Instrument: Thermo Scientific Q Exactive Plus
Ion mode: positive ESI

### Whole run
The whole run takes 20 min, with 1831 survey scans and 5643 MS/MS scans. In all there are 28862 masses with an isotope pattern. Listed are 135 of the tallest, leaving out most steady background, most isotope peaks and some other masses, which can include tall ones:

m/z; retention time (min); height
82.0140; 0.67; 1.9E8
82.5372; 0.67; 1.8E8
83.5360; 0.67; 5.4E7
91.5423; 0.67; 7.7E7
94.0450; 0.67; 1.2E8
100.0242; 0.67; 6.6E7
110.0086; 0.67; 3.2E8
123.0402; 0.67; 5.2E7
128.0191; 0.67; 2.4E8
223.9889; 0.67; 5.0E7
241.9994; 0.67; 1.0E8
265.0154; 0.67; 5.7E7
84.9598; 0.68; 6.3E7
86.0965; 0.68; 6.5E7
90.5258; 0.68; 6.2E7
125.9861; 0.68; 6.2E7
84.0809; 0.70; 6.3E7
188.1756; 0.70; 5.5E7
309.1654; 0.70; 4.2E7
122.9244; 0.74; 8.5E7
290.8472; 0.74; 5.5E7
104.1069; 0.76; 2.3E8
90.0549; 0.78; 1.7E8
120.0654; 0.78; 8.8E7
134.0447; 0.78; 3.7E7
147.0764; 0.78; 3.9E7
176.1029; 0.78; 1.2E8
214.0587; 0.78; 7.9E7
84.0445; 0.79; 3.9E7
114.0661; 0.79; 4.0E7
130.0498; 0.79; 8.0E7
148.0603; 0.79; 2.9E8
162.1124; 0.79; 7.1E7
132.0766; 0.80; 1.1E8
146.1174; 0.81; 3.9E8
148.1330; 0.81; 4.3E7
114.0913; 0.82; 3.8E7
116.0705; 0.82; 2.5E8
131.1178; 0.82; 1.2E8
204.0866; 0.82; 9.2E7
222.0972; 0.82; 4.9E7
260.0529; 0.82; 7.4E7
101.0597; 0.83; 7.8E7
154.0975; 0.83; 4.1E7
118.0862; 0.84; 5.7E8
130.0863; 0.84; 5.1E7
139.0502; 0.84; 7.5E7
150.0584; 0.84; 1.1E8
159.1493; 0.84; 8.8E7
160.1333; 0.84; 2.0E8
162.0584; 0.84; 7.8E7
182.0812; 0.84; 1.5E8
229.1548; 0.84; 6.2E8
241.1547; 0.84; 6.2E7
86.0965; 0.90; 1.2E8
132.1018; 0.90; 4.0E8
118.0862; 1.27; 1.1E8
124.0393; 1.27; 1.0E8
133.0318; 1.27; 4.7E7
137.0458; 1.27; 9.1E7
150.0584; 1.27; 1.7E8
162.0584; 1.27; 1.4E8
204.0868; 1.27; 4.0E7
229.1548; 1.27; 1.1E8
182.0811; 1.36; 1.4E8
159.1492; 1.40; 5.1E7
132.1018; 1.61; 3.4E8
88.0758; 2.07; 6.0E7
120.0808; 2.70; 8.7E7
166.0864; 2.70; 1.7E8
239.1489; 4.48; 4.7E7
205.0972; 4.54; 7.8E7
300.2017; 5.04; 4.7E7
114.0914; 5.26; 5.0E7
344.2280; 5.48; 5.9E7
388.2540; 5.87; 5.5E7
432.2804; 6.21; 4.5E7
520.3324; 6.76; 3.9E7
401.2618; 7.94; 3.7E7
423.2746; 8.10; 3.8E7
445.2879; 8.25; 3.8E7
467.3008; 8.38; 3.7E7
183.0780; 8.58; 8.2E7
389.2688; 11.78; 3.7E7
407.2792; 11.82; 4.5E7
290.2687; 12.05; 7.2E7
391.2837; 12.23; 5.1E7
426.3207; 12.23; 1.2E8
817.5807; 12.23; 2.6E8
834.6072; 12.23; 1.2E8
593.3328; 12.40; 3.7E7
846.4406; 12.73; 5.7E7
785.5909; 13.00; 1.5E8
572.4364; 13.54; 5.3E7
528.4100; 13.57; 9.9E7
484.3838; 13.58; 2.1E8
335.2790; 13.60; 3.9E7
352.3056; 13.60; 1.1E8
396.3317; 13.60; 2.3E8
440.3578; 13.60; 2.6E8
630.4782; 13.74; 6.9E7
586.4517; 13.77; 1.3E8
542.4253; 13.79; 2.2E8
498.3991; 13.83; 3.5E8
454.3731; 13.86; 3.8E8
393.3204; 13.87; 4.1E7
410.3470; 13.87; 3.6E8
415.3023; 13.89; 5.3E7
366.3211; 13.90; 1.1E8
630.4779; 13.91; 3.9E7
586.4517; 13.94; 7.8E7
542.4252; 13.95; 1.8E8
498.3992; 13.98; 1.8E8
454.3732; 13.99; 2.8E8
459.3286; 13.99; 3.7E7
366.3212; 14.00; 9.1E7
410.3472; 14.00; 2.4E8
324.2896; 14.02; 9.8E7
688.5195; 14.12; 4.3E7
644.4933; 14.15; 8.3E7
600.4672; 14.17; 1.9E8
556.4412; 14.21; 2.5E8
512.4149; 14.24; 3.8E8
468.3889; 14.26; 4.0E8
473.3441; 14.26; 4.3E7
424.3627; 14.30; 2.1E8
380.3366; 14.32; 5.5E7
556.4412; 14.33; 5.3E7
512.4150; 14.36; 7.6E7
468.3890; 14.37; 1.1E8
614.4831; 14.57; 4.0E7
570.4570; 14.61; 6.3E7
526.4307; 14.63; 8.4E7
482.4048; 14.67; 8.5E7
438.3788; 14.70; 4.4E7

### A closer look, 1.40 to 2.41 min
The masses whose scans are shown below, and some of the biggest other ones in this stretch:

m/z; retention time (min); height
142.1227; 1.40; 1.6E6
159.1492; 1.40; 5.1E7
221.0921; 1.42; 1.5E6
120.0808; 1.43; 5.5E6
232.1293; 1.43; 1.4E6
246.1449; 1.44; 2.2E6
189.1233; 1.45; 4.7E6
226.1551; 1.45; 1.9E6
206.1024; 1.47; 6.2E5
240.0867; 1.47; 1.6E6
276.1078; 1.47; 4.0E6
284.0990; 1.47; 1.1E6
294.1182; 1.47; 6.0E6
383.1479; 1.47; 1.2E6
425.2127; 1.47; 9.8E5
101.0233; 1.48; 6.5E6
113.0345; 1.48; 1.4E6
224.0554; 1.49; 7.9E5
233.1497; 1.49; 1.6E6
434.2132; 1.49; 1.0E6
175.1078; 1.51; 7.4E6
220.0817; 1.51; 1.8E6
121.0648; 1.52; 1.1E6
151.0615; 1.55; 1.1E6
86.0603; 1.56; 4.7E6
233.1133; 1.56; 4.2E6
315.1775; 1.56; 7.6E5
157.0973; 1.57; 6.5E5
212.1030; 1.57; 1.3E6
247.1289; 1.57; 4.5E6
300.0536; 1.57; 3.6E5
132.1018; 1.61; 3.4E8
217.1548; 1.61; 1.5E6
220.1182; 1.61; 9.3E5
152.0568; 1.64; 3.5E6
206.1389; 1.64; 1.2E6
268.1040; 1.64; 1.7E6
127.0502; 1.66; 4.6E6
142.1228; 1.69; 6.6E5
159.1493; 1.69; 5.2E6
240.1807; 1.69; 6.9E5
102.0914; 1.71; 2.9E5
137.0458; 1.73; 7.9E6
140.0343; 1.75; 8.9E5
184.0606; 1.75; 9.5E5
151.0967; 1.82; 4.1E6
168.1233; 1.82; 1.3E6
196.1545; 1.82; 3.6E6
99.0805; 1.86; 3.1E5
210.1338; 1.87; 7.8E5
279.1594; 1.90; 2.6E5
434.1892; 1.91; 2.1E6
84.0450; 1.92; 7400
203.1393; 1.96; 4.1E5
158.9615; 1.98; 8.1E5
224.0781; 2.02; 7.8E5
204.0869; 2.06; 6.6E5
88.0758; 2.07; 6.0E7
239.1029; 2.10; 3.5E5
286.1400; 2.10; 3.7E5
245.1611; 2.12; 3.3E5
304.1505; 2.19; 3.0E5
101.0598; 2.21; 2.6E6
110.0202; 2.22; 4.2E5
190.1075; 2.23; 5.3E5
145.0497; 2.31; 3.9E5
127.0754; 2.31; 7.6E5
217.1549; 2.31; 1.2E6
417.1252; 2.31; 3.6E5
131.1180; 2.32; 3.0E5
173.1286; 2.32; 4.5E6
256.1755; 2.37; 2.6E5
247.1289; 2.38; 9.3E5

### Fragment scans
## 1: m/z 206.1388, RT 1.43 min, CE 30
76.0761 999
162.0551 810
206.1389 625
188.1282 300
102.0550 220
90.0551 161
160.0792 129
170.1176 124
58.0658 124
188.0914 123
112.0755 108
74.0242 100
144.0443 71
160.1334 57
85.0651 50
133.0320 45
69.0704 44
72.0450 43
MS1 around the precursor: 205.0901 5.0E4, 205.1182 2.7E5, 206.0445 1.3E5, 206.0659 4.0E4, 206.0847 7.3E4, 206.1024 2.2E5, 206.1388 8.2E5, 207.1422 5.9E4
[M+H]+ of C9H19NO4; best candidate, uncertain: Dexpanthenol, CC(C)(CO)C(O)C(=O)NCCCO. Confidence 0.56.
Possible structures for C9H19NO4 [M+H]+ (probability):
Dexpanthenol, CC(C)(CO)C(O)C(=O)NCCCO 56%
other 44%
Peak assignments:
m/z 58.0658 C3H8N+
m/z 69.0704 C5H9+
m/z 72.0450 C3H6NO+
m/z 74.0242 C2H4NO2+
m/z 76.0761 C3H10NO+
m/z 85.0651 C5H9O+
m/z 90.0551 C3H8NO2+
m/z 102.0550 C4H8NO2+
m/z 112.0755 C6H10NO+
m/z 160.1334 C8H18NO2+ (loss of CH2O2)
m/z 170.1176 C9H16NO2+ (loss of 2 H2O)
m/z 188.1282 C9H18NO3+ (loss of H2O)
m/z 206.1389 C9H20NO4+ (precursor)

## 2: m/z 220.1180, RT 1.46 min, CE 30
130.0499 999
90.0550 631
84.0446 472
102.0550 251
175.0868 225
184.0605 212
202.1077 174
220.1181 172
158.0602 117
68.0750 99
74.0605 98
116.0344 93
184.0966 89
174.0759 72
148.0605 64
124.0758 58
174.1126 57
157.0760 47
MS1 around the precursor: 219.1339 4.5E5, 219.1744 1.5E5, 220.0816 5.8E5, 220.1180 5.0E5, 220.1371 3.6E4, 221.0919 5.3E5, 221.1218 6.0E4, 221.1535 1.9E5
[M+H]+ of C9H17NO5; best candidate, uncertain: pantothenic acid, CC(C)(CO)C(O)C(=O)NCCC(=O)O. Confidence 0.66. The spectrum may be mixed.
Possible structures for C9H17NO5 [M+H]+ (probability):
pantothenic acid, CC(C)(CO)C(O)C(=O)NCCC(=O)O 66%
2-[(2,4-dihydroxy-3,3-dimethylbutanoyl)amino]propanoic acid, CC(NC(=O)C(O)C(C)(C)CO)C(=O)O 4%
CC(C)C(O)C(=O)NC(C(=O)O)C(C)O (in silico) 3%
other 27%
Peak assignments:
m/z 74.0605 C3H8NO+
m/z 84.0446 C4H6NO+
m/z 90.0550 C3H8NO2+
m/z 102.0550 C4H8NO2+
m/z 116.0344 C4H6NO3+
m/z 124.0758 C7H10NO+
m/z 130.0499 C5H8NO3+ (loss of C4H10O2)
m/z 148.0605 C5H10NO4+ (loss of C4H8O)
m/z 174.0759 C7H12NO4+ (loss of C2H6O)
m/z 174.1126 C8H16NO3+ (loss of CH2O2)
m/z 184.0966 C9H14NO3+ (loss of 2 H2O)
m/z 202.1077 C9H16NO4+ (loss of H2O)
m/z 220.1181 C9H18NO5+ (precursor)

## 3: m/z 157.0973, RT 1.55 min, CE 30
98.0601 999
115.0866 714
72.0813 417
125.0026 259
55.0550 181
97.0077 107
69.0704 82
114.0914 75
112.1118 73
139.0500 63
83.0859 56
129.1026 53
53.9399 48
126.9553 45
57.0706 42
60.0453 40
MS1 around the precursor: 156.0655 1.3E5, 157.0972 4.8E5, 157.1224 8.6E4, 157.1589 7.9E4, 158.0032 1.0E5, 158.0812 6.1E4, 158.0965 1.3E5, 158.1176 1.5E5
C7H13N2O2+; most likely C7H12N2O2 as [M+H]+. No structure assigned. Confidence 0.78.
Peak assignments:
m/z 55.0550 C4H7+
m/z 57.0706 C4H9+
m/z 60.0453 C2H6NO+ (loss of C5H7NO)
m/z 69.0704 C5H9+ (loss of C2H4N2O2)
m/z 72.0813 C4H10N+ (loss of C3H3NO2)
m/z 83.0859 C6H11+ (loss of CH2N2O2)
m/z 98.0601 C5H8NO+ (loss of C2H5NO)
m/z 114.0914 C6H12NO+ (loss of HNCO)
m/z 115.0866 C5H11N2O+ (loss of C2H2O)
m/z 129.1026 C6H13N2O+ (loss of CO)

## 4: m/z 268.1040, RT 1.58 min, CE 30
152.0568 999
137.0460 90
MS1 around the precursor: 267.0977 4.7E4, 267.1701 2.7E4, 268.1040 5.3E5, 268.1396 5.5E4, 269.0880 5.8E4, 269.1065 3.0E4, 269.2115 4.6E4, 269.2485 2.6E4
[M+H]+ of C10H13N5O4; best candidate, uncertain: 2'-Deoxyguanosine, N=c1nc(O)c2ncn(C3CC(O)C(CO)O3)c2[nH]1. Confidence 0.57. Likely class: Purine nucleosides.
Possible structures for C10H13N5O4 [M+H]+ (probability):
2'-Deoxyguanosine, N=c1nc(O)c2ncn(C3CC(O)C(CO)O3)c2[nH]1 57%
other 43%
Peak assignments:
m/z 137.0460 C5H5N4O+
m/z 152.0568 C5H6N5O+

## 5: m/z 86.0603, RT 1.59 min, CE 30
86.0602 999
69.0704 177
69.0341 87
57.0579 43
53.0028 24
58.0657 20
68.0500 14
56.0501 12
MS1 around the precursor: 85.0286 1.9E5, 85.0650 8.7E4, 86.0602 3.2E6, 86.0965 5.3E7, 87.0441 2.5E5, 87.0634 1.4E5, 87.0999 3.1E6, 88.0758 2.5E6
C4H8NO+; most likely C4H7NO as [M+H]+. No structure assigned. The spectrum may be mixed.

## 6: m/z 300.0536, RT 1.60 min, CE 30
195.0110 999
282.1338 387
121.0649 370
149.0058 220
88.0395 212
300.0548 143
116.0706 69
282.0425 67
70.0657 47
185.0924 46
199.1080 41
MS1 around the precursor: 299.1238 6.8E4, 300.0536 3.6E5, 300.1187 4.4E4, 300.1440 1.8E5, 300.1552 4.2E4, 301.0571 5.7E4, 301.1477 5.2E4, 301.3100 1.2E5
Low-mass fragments fit 121.0649 C8H9O+, 116.0706 C5H10NO2+, 88.0395 C3H6NO2+.

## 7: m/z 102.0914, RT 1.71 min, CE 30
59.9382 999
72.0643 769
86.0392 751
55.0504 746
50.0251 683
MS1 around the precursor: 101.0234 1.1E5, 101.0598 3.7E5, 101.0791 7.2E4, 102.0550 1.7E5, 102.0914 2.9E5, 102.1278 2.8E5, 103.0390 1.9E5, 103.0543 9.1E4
Tentative composition C5H12NO+. Much of the strong signal is not assigned to this ion. The spectrum may be mixed.

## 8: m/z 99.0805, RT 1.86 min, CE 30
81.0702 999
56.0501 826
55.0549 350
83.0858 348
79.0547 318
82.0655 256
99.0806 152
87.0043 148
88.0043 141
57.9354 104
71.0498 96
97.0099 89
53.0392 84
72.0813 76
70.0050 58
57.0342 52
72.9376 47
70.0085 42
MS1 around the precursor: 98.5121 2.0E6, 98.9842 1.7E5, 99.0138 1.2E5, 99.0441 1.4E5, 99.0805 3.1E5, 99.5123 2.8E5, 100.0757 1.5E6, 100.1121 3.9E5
C6H11O+; most likely C6H10O as [M+H]+. No structure assigned. The spectrum may be mixed.

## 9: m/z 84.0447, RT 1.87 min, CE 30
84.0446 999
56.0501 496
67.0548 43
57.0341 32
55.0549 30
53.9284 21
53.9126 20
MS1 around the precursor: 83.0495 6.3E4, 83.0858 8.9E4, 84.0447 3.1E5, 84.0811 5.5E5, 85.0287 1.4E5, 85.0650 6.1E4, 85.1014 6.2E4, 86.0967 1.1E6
C4H6NO+; most likely C4H5NO as [M+H]+. No structure assigned. A better scan would help confirm this. Confidence 0.75. The spectrum may be mixed.
Peak assignments:
m/z 56.0501 C3H6N+ (loss of CO)
m/z 57.0341 C3H5O+ (loss of HCN)
m/z 84.0446 C4H6NO+ (precursor)

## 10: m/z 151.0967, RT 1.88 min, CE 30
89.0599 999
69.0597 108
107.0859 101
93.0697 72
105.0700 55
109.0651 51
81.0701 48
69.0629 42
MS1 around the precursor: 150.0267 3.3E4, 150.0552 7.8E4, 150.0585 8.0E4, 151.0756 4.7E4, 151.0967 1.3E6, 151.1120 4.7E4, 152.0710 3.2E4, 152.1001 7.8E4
Likely Triethylene glycol, OCCOCCOCCO (C6H14O4, [M+H]+). Confidence 0.75. Likely class: Organooxygen compounds.
Possible structures for C6H14O4 [M+H]+ (probability):
Triethylene glycol, OCCOCCOCCO 75%
other 25%
Peak assignments:
m/z 89.0599 C4H9O2+ from *CCOCCO

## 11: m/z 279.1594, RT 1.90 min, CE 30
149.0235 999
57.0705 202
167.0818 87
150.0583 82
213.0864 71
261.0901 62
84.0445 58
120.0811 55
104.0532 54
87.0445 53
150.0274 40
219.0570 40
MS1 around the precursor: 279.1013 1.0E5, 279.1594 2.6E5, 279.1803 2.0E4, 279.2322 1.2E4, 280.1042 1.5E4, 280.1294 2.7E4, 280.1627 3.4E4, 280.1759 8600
C16H23O4+; most likely C16H22O4 as [M+H]+. No structure assigned. Confidence 0.73. Likely class: Benzene and substituted derivatives. A better scan would help confirm this.
Possible structures for C16H22O4 [M+H]+ (probability):
Diisobutyl phthalate, CC(C)COC(=O)c1ccccc1C(=O)OCC(C)C 9%
Octyl hydrogen phthalate, CCCCCCCCOC(=O)c1ccccc1C(=O)O 8%
Dibutyl phthalate, CCCCOC(=O)c1ccccc1C(=O)OCCCC 7%
other 76%
Peak assignments:
m/z 57.0705 C4H9+
m/z 87.0445 C4H7O2+
m/z 149.0235 C8H5O3+

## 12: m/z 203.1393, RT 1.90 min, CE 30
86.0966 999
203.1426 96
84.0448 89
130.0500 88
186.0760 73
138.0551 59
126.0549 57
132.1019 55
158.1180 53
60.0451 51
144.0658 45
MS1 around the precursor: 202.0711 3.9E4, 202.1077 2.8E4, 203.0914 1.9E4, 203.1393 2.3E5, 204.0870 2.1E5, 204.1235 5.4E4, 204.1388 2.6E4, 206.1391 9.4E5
C9H19N2O3+; most likely C9H18N2O3 as [M+H]+. No structure assigned. Confidence 0.86. Likely class: Carboxylic acids and derivatives.
Peak assignments:
m/z 60.0451 C2H6NO+
m/z 84.0448 C4H6NO+
m/z 86.0966 C5H12N+
m/z 126.0549 C6H8NO2+
m/z 130.0500 C5H8NO3+ (loss of C4H11N)
m/z 132.1019 C6H14NO2+ (loss of C3H5NO)
m/z 144.0658 C6H10NO3+ (loss of C3H9N)
m/z 158.1180 C8H16NO2+ (loss of CH3NO)

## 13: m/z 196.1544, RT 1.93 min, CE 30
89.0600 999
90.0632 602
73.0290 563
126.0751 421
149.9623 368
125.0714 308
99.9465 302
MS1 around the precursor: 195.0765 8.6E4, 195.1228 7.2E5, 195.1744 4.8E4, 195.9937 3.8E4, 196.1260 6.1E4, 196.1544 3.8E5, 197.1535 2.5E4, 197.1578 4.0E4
Tentative composition C8H22NO4+. This spectrum alone may not be enough to confirm it.

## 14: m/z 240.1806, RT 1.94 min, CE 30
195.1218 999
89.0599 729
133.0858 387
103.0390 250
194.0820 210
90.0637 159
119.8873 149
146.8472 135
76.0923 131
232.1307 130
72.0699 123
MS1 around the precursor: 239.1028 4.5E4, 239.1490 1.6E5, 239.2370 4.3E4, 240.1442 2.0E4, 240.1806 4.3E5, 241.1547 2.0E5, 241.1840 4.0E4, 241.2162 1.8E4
C10H26NO5+; most likely C10H22O5 as [M+NH4]+. No structure assigned. Confidence 0.88. Likely class: Organooxygen compounds. A better scan would help confirm this.
Possible structures for C10H22O5 [M+NH4]+ (probability):
3,6,9,12-Tetraoxatetradecan-1-ol, CCOCCOCCOCCOCCO 39%
other 61%
Peak assignments:
m/z 89.0599 C4H9O2+
m/z 103.0390 C4H7O3+
m/z 195.1218 C8H19O5+ (loss of C2H7N)

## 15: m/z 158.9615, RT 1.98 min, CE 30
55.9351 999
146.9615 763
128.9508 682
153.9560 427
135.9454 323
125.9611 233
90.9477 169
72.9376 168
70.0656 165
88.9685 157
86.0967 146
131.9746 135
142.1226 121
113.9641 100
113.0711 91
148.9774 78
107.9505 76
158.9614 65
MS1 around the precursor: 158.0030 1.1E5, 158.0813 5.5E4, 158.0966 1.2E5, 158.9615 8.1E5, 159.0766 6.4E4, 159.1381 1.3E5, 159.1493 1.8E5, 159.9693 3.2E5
Reads as salt cluster ion. Confidence 0.80.

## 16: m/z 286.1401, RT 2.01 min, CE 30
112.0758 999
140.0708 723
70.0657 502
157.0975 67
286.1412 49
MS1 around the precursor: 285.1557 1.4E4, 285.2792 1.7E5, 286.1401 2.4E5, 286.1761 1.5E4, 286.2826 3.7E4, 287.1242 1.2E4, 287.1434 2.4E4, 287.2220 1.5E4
C12H20N3O5+; most likely C12H19N3O5 as [M+H]+. No structure assigned. Confidence 0.99. Likely class: Carboxylic acids and derivatives.
Possible structures for C12H19N3O5 [M+H]+ (probability):
CC(=O)N1CCCC1C(=O)NC(CCC(N)=O)C(=O)O (in silico) 15%
other 85%
Peak assignments:
m/z 70.0657 C4H8N+
m/z 112.0758 C6H10NO+
m/z 140.0708 C7H10NO2+
m/z 157.0975 C7H13N2O2+
m/z 286.1412 C12H20N3O5+ (precursor)

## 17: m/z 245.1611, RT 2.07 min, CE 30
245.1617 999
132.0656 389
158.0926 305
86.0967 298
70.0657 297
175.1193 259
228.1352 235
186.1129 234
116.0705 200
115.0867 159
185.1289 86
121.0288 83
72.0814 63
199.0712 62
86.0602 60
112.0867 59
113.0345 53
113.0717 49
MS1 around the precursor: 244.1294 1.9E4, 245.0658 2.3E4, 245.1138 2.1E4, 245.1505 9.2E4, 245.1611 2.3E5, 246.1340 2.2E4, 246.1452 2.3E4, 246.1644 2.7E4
C10H21N4O3+; most likely C10H20N4O3 as [M+H]+. No structure assigned. Confidence 0.87. Likely class: Carboxylic acids and derivatives.
Peak assignments:
m/z 70.0657 C4H8N+
m/z 72.0814 C4H10N+
m/z 86.0602 C4H8NO+
m/z 86.0967 C5H12N+
m/z 112.0867 C5H10N3+
m/z 113.0345 C4H5N2O2+
m/z 113.0717 C5H9N2O+
m/z 115.0867 C5H11N2O+
m/z 116.0705 C5H10NO2+
m/z 121.0288 C7H5O2+
m/z 132.0656 C5H10NO3+
m/z 158.0926 C6H12N3O2+ (loss of C4H9NO)
m/z 175.1193 C6H15N4O2+ (loss of C4H6O)
m/z 185.1289 C9H17N2O2+ (loss of CH4N2O)
m/z 186.1129 C9H16NO3+ (loss of CH5N3)
m/z 228.1352 C10H18N3O3+ (loss of NH3)
m/z 245.1617 C10H21N4O3+ (precursor)

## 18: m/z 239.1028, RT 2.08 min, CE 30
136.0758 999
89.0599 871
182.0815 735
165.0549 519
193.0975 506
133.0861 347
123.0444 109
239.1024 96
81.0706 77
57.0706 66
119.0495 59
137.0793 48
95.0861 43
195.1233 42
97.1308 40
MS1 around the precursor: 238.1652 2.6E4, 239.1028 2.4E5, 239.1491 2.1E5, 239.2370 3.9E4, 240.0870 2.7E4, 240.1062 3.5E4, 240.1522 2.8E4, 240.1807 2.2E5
Tentative: Gly-Tyr (C11H14N2O4, [M+H]+), NCC(=O)NC(Cc1ccc(O)cc1)C(=O)O, or a close isomer. (Carboxylic acids and derivatives).
Peak assignments:
m/z 119.0495 C8H7O+
m/z 123.0444 C7H7O2+
m/z 136.0758 C8H10NO+
m/z 165.0549 C9H9O3+ (loss of C2H6N2O)
m/z 182.0815 C9H12NO3+ (loss of C2H3NO)
m/z 193.0975 C10H13N2O2+ (loss of CH2O2)
m/z 239.1024 C11H15N2O4+ (precursor)

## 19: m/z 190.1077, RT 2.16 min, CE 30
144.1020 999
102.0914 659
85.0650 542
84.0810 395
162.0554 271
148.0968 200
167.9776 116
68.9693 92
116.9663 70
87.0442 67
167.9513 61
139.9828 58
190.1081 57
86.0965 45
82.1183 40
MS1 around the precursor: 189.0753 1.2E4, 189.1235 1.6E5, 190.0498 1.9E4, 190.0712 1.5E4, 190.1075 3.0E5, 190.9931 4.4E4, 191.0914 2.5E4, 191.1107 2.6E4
Ion formula C8H16NO4+; adduct and structure open. Confidence 1.00.
Peak assignments:
m/z 84.0810 C5H10N+
m/z 85.0650 C5H9O+
m/z 86.0965 C5H12N+
m/z 87.0442 C4H7O2+
m/z 102.0914 C5H12NO+ (loss of C3H4O3)
m/z 144.1020 C7H14NO2+ (loss of CH2O2)
m/z 148.0968 C6H14NO3+ (loss of C2H2O)
m/z 190.1081 C8H16NO4+ (precursor)

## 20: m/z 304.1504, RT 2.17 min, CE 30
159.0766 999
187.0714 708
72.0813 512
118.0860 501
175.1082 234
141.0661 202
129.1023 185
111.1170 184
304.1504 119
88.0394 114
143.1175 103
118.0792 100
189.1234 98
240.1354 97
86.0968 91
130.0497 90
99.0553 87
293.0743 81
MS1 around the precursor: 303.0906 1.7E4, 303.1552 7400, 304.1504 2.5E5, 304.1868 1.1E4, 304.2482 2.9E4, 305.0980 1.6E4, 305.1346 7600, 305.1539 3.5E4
C12H22N3O6+; most likely C12H21N3O6 as [M+H]+. No structure assigned. Confidence 0.96.
Possible structures for C12H21N3O6 [M+H]+ (probability):
Asp-Ala-Val, CC(NC(=O)C(N)CC(=O)O)C(=O)NC(C(=O)O)C(C)C 21%
other 79%
Peak assignments:
m/z 72.0813 C4H10N+
m/z 86.0968 C5H12N+
m/z 88.0394 C3H6NO2+
m/z 99.0553 C4H7N2O+
m/z 111.1170 C8H15+
m/z 118.0860 C5H12NO2+
m/z 129.1023 C6H13N2O+
m/z 130.0497 C5H8NO3+
m/z 141.0661 C6H9N2O2+
m/z 143.1175 C7H15N2O+
m/z 159.0766 C6H11N2O3+
m/z 175.1082 C7H15N2O3+
m/z 187.0714 C7H11N2O4+
m/z 189.1234 C8H17N2O3+
m/z 304.1504 C12H22N3O6+ (precursor)

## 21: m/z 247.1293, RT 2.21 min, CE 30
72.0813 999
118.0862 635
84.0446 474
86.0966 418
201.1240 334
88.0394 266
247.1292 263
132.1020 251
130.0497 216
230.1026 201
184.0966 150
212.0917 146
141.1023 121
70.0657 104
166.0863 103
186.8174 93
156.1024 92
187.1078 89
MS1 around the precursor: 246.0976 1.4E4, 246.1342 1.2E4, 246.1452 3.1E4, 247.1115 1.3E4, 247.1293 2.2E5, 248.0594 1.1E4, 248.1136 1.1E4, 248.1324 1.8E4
Ion formula C10H19N2O5+; adduct and structure open. Confidence 1.00. Likely class: Carboxylic acids and derivatives.
Peak assignments:
m/z 70.0657 C4H8N+
m/z 72.0813 C4H10N+
m/z 84.0446 C4H6NO+
m/z 86.0966 C5H12N+
m/z 88.0394 C3H6NO2+
m/z 118.0862 C5H12NO2+
m/z 130.0497 C5H8NO3+
m/z 132.1020 C6H14NO2+
m/z 141.1023 C7H13N2O+
m/z 156.1024 C8H14NO2+ (loss of C2H5NO3)
m/z 166.0863 C9H12NO2+
m/z 184.0966 C9H14NO3+ (loss of CH5NO2)
m/z 187.1078 C8H15N2O3+ (loss of C2H4O2)
m/z 201.1240 C9H17N2O3+ (loss of CH2O2)
m/z 212.0917 C10H14NO4+ (loss of H2O + NH3)
m/z 230.1026 C10H16NO5+ (loss of NH3)
m/z 247.1292 C10H19N2O5+ (precursor)

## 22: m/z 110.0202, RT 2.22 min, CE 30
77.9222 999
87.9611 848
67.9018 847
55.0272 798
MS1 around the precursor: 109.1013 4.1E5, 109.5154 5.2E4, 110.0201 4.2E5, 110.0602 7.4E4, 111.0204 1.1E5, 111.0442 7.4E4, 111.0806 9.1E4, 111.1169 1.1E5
Reads as inorganic or metal-containing ion. Confidence 0.65.

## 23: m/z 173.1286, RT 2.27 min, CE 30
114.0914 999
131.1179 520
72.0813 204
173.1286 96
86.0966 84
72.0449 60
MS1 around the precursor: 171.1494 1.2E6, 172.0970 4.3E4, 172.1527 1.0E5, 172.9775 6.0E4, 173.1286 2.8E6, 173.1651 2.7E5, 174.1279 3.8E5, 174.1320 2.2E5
C8H16N2O2, seen as [M+H]+. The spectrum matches N-(4-acetamidobutyl)acetamide, C(C)(=O)NCCCCNC(C)=O (MSI level 2). (Carboxylic acids and derivatives).
Peak assignments:
m/z 72.0449 C3H6NO+
m/z 72.0813 C4H10N+
m/z 86.0966 C5H12N+ (loss of C3H5NO2)
m/z 114.0914 C6H12NO+ from *CCCCNC(C)=O
m/z 131.1179 C6H15N2O+ (loss of C2H2O)
m/z 173.1286 C8H17N2O2+ (precursor)

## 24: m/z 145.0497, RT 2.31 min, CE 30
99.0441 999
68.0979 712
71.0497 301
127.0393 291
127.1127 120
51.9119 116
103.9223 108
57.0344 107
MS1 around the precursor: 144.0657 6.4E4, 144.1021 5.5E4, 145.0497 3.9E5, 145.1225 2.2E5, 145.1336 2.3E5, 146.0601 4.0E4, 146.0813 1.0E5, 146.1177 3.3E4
Ion formula C6H9O4+; adduct and structure open. Confidence 1.00.
Peak assignments:
m/z 57.0344 C3H5O+ (loss of C3H4O3)
m/z 71.0497 C4H7O+ (loss of C2H2O3)
m/z 99.0441 C5H7O2+ (loss of CH2O2)
m/z 127.0393 C6H7O3+ (loss of H2O)

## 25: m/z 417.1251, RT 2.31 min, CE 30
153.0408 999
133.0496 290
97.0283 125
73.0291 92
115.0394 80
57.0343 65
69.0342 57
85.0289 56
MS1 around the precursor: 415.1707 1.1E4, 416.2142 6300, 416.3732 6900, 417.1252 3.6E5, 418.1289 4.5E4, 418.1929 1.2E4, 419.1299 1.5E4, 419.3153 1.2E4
Candidate ion formulas, none certain: C15H21N4O10+ 0.72. The first would be C15H20N4O10 as [M+H]+. Assuming C15H21N4O10+: assigned ions: 153.0408 C5H5N4O2+, 133.0496 C5H9O4+, 115.0394 C5H7O3+, 97.0283 C5H5O2+, 85.0289 C4H5O2+, 73.0291 C3H5O2+, 69.0342 C4H5O+, 57.0343 C3H5O+.

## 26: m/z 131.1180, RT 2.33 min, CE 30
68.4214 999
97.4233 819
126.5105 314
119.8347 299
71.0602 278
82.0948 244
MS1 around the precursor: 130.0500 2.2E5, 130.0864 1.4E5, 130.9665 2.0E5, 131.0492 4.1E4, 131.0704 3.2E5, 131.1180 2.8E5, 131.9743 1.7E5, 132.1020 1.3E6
Appears at about the same time as scan 23, whose fragments include this mass, so it may be a piece broken off in the ion source. From this scan alone: Tentative composition C6H15N2O+. May be an in-source fragment. Much of the strong signal is not assigned to this ion. The spectrum may be mixed.

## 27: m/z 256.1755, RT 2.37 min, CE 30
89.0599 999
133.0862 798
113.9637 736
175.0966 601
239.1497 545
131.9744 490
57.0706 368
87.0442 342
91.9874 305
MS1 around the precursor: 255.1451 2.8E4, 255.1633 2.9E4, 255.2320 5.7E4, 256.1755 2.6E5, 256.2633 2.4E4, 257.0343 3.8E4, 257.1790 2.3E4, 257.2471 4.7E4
C10H26NO6+; most likely C10H22O6 as [M+NH4]+. No structure assigned. Confidence 0.96. Likely class: Organooxygen compounds.
Possible structures for C10H22O6 [M+NH4]+ (probability):
2-[2-[2-(2,2-dimethoxyethoxy)ethoxy]ethoxy]ethanol, COC(COCCOCCOCCO)OC 19%
pentaethylene glycol, OCCOCCOCCOCCOCCO 18%
2-[2-(2,2-dimethoxyethoxy)ethoxy]-1,1-dimethoxyethane, COC(COCCOCC(OC)OC)OC 4%
other 59%
Peak assignments:
m/z 57.0706 C4H9+
m/z 87.0442 C4H7O2+
m/z 89.0599 C4H9O2+
m/z 175.0966 C8H15O4+
m/z 239.1497 C10H23O6+ (loss of NH3)

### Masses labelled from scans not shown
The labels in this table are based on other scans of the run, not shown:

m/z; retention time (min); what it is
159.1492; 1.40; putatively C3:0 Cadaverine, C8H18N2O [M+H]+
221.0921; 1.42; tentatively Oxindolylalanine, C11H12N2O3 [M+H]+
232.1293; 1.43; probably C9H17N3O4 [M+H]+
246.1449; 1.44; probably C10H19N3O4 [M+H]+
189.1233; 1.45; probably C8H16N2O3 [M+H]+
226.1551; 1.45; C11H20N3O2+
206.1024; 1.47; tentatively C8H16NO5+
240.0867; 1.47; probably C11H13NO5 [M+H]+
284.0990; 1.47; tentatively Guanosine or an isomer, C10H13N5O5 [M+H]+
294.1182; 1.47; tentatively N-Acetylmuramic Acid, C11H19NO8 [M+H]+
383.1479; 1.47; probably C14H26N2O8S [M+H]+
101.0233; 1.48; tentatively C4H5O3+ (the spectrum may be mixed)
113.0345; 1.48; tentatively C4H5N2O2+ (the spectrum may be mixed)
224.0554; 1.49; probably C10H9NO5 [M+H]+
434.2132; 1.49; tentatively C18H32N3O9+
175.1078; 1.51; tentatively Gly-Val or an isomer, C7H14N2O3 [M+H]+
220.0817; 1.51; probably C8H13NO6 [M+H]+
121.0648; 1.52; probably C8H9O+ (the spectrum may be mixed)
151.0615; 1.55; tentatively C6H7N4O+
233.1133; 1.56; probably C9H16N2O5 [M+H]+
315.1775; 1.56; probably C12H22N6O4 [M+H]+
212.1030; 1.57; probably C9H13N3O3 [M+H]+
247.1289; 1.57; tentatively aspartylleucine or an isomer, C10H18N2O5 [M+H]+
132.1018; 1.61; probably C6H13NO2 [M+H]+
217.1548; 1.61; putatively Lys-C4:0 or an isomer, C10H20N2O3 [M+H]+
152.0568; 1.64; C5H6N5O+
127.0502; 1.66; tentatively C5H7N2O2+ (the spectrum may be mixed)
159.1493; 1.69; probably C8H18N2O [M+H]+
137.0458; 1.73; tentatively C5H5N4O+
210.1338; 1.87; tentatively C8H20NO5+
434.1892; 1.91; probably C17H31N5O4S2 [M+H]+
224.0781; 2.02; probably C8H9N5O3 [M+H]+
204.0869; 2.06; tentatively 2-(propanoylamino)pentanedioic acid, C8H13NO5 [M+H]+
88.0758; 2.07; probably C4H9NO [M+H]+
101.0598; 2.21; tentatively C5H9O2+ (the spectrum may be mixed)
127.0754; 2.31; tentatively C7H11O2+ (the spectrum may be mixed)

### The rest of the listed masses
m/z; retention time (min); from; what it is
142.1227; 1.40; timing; probably [M+H-NH3]+ of the molecule that gives 159.1492 (putatively C3:0 Cadaverine)
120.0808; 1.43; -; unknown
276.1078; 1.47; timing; probably [M+H-H2O]+ of the molecule that gives 294.1182 (tentatively N-Acetylmuramic Acid)
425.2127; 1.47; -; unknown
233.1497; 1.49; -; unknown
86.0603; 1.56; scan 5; probably C4H7NO [M+H]+ (the spectrum may be mixed)
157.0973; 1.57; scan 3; probably C7H12N2O2 [M+H]+
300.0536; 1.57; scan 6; unknown
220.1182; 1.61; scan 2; tentatively pantothenic acid, C9H17NO5 [M+H]+ (the spectrum may be mixed)
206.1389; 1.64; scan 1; tentatively Dexpanthenol, C9H19NO4 [M+H]+
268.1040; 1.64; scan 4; tentatively 2'-Deoxyguanosine, C10H13N5O4 [M+H]+
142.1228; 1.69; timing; probably [M+H-NH3]+ of the molecule that gives 159.1493 (C8H18N2O)
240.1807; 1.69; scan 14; probably C10H22O5 [M+NH4]+
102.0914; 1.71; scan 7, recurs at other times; tentatively C5H12NO+ (the spectrum may be mixed) (perhaps background, or a peak's tail)
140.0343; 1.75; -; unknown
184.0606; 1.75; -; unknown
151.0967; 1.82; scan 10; likely Triethylene glycol, C6H14O4 [M+H]+, usually a lab contaminant
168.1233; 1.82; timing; probably [M+NH4]+ of the molecule that gives 151.0967 (likely Triethylene glycol), usually a lab contaminant
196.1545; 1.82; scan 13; tentatively C8H22NO4+
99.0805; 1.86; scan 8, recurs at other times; probably C6H10O [M+H]+ (the spectrum may be mixed) (perhaps background, or a peak's tail)
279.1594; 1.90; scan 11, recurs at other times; probably C16H22O4 [M+H]+ (perhaps background, or a peak's tail)
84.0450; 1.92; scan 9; probably C4H5NO [M+H]+ (the spectrum may be mixed)
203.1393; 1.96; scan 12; probably C9H18N2O3 [M+H]+
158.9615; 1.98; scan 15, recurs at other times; probably a salt cluster ion (perhaps background, or a peak's tail)
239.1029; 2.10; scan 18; tentatively Gly-Tyr or an isomer, C11H14N2O4 [M+H]+
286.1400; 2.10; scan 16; probably C12H19N3O5 [M+H]+
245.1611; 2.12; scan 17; probably C10H20N4O3 [M+H]+
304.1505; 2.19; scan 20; probably C12H21N3O6 [M+H]+
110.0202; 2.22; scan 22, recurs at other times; probably an inorganic or metal-containing ion (perhaps background, or a peak's tail)
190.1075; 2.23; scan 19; C8H16NO4+
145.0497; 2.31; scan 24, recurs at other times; C6H9O4+ (perhaps background, or a peak's tail)
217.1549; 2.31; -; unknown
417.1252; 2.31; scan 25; unknown
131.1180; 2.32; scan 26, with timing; C6H15N2O+, probably an in-source fragment of the molecule that gives 173.1286 (putatively N-(4-acetamidobutyl)acetamide)
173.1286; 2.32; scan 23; putatively N-(4-acetamidobutyl)acetamide, C8H16N2O2 [M+H]+
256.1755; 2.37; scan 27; probably C10H22O6 [M+NH4]+
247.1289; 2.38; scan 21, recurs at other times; C10H19N2O5+ (perhaps background, or a peak's tail)

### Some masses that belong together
- At 1.40 min, 2 masses probably come from one molecule, putatively C3:0 Cadaverine (C8H18N2O): 159.1492 [M+H]+ and 142.1227 [M+H-NH3]+.
- At 1.47 min, 2 masses probably come from one molecule, tentatively N-Acetylmuramic Acid (C11H19NO8): 294.1182 [M+H]+ and 276.1078 [M+H-H2O]+.
- At 1.69 min, 2 masses probably come from one molecule, C8H18N2O: 159.1493 [M+H]+ and 142.1228 [M+H-NH3]+.
- At 1.82 min, 2 masses probably come from one molecule, likely Triethylene glycol (C6H14O4), usually a lab contaminant: 151.0967 [M+H]+ and 168.1233 [M+NH4]+.
- At 2.32 min, 2 masses probably come from one molecule, putatively N-(4-acetamidobutyl)acetamide (C8H16N2O2): 173.1286 [M+H]+ and 131.1180 fragment.